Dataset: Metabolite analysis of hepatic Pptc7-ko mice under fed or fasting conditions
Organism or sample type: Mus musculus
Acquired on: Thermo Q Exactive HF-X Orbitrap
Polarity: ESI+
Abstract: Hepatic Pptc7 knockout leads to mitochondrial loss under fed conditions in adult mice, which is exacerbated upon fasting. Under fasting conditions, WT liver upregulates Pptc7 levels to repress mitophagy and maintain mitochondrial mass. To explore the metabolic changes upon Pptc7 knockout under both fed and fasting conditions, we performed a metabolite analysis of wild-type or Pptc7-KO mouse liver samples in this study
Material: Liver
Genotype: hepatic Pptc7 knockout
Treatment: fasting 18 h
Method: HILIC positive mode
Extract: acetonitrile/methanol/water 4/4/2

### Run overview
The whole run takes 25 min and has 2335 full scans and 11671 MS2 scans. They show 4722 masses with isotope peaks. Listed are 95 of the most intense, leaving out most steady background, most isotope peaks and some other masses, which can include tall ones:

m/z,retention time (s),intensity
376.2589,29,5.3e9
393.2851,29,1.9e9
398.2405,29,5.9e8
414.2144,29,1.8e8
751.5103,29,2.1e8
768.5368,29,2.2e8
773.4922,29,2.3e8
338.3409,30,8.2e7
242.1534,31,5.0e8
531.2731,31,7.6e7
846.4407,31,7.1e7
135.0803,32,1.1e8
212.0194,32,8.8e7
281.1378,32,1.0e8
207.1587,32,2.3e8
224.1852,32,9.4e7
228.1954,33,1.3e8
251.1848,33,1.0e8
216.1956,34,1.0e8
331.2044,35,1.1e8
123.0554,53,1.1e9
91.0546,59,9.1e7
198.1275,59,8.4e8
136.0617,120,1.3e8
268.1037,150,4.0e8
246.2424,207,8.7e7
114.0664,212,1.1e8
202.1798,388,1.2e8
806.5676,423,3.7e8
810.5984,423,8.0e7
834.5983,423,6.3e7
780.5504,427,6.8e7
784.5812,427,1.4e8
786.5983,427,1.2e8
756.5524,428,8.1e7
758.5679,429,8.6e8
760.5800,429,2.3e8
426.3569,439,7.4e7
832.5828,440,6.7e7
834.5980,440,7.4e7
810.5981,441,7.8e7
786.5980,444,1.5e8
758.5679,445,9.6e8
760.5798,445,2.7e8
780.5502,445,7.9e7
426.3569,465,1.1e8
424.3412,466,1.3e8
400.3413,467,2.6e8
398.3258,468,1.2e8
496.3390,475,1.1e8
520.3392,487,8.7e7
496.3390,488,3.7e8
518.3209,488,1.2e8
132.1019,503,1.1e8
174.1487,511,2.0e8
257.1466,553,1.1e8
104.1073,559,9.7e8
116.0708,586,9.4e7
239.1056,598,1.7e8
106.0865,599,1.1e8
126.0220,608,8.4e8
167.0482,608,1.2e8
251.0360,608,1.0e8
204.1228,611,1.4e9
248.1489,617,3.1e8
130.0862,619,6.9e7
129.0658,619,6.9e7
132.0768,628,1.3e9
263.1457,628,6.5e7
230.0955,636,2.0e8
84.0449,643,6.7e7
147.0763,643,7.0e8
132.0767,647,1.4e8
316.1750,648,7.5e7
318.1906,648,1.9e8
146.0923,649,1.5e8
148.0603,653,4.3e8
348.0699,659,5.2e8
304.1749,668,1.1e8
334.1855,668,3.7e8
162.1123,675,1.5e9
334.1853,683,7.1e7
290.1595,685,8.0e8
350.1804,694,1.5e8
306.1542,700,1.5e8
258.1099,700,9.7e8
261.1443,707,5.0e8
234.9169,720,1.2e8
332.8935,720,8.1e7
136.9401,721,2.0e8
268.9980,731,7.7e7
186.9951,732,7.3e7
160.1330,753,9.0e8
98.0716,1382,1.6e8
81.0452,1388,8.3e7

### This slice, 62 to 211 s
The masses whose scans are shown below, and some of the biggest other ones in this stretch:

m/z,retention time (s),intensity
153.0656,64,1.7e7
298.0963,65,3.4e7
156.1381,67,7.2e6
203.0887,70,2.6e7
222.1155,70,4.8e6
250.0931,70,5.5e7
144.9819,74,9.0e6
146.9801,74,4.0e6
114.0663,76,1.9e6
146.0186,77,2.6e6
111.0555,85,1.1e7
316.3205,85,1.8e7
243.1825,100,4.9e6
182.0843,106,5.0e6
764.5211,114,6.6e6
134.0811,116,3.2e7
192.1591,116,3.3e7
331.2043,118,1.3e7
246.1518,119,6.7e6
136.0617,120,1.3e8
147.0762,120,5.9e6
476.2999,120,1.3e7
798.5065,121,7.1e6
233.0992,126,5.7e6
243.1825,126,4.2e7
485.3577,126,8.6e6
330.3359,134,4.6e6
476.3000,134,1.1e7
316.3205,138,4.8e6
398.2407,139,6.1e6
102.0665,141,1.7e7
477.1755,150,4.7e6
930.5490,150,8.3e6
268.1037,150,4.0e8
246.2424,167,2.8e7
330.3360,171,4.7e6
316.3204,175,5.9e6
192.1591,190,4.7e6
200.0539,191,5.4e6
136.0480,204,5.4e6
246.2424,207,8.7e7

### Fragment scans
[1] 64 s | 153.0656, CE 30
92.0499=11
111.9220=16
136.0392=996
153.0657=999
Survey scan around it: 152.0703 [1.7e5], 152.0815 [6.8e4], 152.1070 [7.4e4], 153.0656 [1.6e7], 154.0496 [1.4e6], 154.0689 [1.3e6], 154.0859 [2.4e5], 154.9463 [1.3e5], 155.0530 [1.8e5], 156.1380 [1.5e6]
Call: Likely formula C7H8N2O2 ([M+H]+, ion C7H9N2O2+). Estimated probability 0.79.
Structure candidates for C7H8N2O2 [M+H]+, most likely first:
N1-Methyl-4-pyridone-3-carboxamide, Cn1ccc(=O)c(C(N)=O)c1: 38%
2,5-dihydroxybenzenecarboximidamide, N=C(N)c1cc(O)ccc1O: 3%
something else: 59%
Peak assignments:
153.0657: C7H9N2O2+ (precursor)
136.0392: C7H6NO2+ loss of NH3

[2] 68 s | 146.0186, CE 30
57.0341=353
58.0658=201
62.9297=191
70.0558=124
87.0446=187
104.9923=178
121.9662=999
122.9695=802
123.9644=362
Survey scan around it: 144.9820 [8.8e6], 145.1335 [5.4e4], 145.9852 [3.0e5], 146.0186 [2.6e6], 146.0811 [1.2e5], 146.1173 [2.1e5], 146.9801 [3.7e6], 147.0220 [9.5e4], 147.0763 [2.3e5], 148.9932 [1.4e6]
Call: Likely inorganic or metal-containing ion. Estimated probability 0.80.

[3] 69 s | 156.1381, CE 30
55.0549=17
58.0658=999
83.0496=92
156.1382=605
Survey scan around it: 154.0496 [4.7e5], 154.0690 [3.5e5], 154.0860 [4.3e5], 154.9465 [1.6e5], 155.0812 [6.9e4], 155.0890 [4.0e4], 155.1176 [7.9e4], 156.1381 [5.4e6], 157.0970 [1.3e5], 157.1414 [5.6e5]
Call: Likely Triacetonamine, CC1(C)CC(=O)CC(C)(C)N1 (C9H17NO, [M+H]+). Estimated probability 0.86.
Structure candidates for C9H17NO [M+H]+, most likely first:
Triacetonamine, CC1(C)CC(=O)CC(C)(C)N1: 86%
something else: 14%
Peak assignments:
156.1382: C9H18NO+ (precursor)
83.0496: C5H7O+ loss of C4H11N
58.0658: C3H8N+ loss of C6H10O

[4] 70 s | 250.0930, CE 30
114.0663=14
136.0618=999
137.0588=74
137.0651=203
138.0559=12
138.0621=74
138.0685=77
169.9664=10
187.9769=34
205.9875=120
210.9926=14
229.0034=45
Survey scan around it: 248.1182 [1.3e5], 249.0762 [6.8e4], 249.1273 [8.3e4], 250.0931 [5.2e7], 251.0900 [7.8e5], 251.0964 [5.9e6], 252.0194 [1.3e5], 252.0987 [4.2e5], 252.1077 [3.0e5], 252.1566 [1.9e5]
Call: Ion formula C10H12N5O3+; adduct and structure open. Estimated probability 0.92.
Peak assignments:
136.0618: C5H6N5+

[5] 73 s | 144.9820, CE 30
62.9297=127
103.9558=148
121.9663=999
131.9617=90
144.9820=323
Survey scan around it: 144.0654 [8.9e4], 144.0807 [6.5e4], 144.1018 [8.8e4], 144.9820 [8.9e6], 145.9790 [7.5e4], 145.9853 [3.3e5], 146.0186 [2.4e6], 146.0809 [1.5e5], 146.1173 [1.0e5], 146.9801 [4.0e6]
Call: Likely inorganic or metal-containing ion. Estimated probability 0.80.

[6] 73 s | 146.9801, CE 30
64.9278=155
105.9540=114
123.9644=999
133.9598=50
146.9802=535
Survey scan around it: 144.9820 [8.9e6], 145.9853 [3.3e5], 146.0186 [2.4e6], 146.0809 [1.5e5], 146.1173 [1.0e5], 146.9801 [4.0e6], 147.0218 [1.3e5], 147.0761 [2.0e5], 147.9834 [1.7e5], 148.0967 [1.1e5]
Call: Probably not a sample metabolite as such: magnesium adduct ion, MgC2H4N2O2Cl+. Estimated probability 0.69.

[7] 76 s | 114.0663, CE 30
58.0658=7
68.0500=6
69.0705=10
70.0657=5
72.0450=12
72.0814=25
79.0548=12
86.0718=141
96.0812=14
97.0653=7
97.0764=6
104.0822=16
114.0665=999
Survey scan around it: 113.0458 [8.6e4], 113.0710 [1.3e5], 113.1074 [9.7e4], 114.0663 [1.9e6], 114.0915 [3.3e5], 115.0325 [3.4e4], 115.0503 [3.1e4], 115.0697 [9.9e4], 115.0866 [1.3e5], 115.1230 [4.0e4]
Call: [M+H]+ of C4H7N3O; a weak lead is Creatinine, CN1CC(=O)NC1=N or something close to it. Estimated probability 0.54.
Structure candidates, most likely first:
Creatinine, CN1CC(=O)NC1=N as [M+H]+: 27%
Creatine, CN(CC(=O)O)C(=N)N as [M+H-H2O]+: 7%
something else: 66%
Peak assignments:
114.0665: C4H8N3O+ (precursor)
86.0718: C3H8N3+ loss of CO
72.0450: C3H6NO+ loss of CH2N2
58.0658: C3H8N+ loss of CN2O

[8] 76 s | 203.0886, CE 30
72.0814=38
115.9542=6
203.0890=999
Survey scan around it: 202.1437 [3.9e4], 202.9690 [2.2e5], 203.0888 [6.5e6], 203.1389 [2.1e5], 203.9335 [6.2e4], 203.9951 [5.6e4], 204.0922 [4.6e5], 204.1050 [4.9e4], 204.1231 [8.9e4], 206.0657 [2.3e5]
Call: Ion formula C7H16NaO5+; adduct and structure open. This ion alone may not settle the call.

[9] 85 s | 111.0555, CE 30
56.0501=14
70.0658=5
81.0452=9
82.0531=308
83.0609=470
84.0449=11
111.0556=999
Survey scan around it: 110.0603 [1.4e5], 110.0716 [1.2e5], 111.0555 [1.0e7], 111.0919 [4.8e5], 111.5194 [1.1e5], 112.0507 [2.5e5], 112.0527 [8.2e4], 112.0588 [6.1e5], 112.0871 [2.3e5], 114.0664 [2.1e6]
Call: [M+H]+ of C5H6N2O; best candidate, uncertain: Imidazole-4-acetaldehyde, O=CCc1c[nH]cn1. Estimated probability 0.59.
Structure candidates for C5H6N2O [M+H]+, most likely first:
Imidazole-4-acetaldehyde, O=CCc1c[nH]cn1: 59%
something else: 41%
Peak assignments:
111.0556: C5H7N2O+ (precursor)
83.0609: C4H7N2+ loss of CO

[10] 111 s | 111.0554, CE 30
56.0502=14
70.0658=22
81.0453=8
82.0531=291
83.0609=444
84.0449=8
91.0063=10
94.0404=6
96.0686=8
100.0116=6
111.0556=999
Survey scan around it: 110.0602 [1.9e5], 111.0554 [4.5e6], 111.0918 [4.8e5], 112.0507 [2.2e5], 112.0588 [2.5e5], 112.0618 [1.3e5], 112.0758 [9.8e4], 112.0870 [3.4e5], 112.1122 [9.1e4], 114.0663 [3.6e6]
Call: [M+H]+ of C5H6N2O; best candidate, uncertain: Imidazole-4-acetaldehyde, O=CCc1c[nH]cn1. Estimated probability 0.58. Class: Azoles.
Structure candidates for C5H6N2O [M+H]+, most likely first:
Imidazole-4-acetaldehyde, O=CCc1c[nH]cn1: 58%
something else: 42%
Peak assignments:
111.0556: C5H7N2O+ (precursor)
83.0609: C4H7N2+ loss of CO

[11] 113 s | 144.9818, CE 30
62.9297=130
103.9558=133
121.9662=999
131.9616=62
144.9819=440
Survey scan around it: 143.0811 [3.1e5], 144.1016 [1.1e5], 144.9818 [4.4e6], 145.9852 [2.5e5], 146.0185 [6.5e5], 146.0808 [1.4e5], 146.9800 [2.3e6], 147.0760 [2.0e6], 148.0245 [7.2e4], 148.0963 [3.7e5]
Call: Likely inorganic or metal-containing ion. Estimated probability 0.80.

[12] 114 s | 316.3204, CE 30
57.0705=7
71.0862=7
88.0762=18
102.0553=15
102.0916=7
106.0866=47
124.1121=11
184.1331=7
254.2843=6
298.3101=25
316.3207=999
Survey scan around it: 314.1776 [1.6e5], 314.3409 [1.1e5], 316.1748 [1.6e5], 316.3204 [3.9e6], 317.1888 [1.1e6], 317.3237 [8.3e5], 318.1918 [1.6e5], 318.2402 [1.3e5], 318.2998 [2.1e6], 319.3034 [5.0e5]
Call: [M+H]+ of C19H41NO2; a weak lead is 2-[2-hydroxyethyl(pentadecyl)amino]ethanol, CCCCCCCCCCCCCCCN(CCO)CCO or something close to it. Estimated probability 0.52.
Peak assignments:
316.3207: C19H42NO2+ (precursor)
298.3101: C19H40NO+ loss of H2O
254.2843: C17H36N+ loss of C2H6O2
124.1121: C8H14N+
106.0866: C4H12NO2+
102.0916: C5H12NO+
88.0762: C4H10NO+
71.0862: C5H11+
57.0705: C4H9+

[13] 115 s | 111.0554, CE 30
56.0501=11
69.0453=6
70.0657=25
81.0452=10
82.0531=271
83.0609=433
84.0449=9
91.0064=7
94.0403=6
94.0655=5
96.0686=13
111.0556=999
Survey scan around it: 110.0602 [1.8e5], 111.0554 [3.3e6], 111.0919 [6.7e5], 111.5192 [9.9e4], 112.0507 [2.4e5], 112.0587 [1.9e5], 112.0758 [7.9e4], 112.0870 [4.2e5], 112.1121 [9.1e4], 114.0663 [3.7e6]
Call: [M+H]+ of C5H6N2O; best candidate, uncertain: Imidazole-4-acetaldehyde, O=CCc1c[nH]cn1. Estimated probability 0.58. Class: Azoles.
Structure candidates for C5H6N2O [M+H]+, most likely first:
Imidazole-4-acetaldehyde, O=CCc1c[nH]cn1: 58%
something else: 42%
Peak assignments:
111.0556: C5H7N2O+ (precursor)
83.0609: C4H7N2+ loss of CO

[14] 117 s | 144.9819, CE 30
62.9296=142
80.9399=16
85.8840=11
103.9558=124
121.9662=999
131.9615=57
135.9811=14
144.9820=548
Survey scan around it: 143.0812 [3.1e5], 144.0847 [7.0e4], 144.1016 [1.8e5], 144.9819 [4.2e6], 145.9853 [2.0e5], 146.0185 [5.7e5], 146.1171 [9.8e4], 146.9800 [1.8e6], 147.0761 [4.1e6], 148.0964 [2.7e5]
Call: Likely inorganic or metal-containing ion. Estimated probability 0.80.

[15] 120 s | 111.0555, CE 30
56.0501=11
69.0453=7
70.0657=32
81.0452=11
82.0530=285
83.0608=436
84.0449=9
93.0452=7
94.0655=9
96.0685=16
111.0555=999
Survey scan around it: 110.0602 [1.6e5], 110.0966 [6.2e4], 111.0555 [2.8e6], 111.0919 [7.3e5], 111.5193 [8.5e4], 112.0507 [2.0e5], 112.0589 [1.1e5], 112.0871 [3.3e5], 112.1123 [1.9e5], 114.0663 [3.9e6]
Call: [M+H]+ of C5H6N2O; best candidate, uncertain: Imidazole-4-acetaldehyde, O=CCc1c[nH]cn1. Estimated probability 0.58.
Structure candidates for C5H6N2O [M+H]+, most likely first:
Imidazole-4-acetaldehyde, O=CCc1c[nH]cn1: 58%
something else: 42%
Peak assignments:
111.0555: C5H7N2O+ (precursor)
83.0608: C4H7N2+ loss of CO

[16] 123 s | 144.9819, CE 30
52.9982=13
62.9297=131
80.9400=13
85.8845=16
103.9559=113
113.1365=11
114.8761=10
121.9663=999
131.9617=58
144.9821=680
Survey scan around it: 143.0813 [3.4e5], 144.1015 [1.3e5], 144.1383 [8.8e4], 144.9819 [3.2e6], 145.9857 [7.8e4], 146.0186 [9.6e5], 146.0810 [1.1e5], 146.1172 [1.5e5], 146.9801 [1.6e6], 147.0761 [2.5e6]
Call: Likely inorganic or metal-containing ion. Estimated probability 0.80.

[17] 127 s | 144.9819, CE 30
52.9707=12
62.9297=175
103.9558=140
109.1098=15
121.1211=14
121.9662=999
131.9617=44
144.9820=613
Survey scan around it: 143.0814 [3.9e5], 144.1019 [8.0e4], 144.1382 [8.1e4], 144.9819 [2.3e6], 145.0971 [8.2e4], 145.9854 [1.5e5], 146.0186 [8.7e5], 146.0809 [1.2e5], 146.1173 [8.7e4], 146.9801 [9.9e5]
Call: Likely inorganic or metal-containing ion. Estimated probability 0.80.

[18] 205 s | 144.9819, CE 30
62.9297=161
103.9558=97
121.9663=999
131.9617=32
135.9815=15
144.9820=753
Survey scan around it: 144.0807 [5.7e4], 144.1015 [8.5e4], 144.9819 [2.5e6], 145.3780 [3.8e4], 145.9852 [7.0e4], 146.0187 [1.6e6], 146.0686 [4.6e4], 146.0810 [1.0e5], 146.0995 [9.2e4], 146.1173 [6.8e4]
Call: Likely inorganic or metal-containing ion. Estimated probability 0.80.

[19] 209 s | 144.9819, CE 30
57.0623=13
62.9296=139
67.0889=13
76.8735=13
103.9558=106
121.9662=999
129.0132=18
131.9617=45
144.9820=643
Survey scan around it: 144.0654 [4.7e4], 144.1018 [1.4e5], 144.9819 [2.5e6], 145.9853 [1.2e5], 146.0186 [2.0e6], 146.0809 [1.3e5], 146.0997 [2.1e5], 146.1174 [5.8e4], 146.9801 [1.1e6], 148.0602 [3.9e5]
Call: Likely inorganic or metal-containing ion. Estimated probability 0.80.

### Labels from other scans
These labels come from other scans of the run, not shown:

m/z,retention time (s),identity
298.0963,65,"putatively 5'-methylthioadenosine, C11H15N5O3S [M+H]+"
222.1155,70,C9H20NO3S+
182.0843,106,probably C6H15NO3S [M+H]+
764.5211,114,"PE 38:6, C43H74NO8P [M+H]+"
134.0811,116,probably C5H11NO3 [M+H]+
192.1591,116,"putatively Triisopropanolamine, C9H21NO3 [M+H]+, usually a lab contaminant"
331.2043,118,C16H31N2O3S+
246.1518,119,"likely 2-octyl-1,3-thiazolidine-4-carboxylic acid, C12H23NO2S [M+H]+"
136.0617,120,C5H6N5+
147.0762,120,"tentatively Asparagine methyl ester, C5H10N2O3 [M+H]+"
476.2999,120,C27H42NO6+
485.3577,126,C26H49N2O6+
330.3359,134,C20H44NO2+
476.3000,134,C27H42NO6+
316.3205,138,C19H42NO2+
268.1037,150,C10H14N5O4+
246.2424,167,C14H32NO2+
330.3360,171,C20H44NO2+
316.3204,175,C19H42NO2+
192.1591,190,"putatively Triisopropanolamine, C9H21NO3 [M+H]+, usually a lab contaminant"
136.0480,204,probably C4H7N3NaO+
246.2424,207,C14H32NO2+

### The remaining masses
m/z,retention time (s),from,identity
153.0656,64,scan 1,probably C7H8N2O2 [M+H]+
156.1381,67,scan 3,"likely Triacetonamine, C9H17NO [M+H]+, usually a lab contaminant"
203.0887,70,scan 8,probably C7H16NaO5+
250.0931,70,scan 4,C10H12N5O3+
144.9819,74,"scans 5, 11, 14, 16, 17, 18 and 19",probably an inorganic or metal-containing ion
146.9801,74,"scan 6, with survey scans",probably an isotope peak of 144.9819
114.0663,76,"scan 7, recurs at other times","tentatively Creatinine or an isomer, C4H7N3O [M+H]+ (perhaps background, or a peak's tail)"
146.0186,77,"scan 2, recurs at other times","probably an inorganic or metal-containing ion (perhaps background, or a peak's tail)"
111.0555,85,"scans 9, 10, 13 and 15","tentatively Imidazole-4-acetaldehyde, C5H6N2O [M+H]+"
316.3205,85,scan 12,"tentatively 2-[2-hydroxyethyl(pentadecyl)amino]ethanol or an isomer, C19H41NO2 [M+H]+, usually a lab contaminant"
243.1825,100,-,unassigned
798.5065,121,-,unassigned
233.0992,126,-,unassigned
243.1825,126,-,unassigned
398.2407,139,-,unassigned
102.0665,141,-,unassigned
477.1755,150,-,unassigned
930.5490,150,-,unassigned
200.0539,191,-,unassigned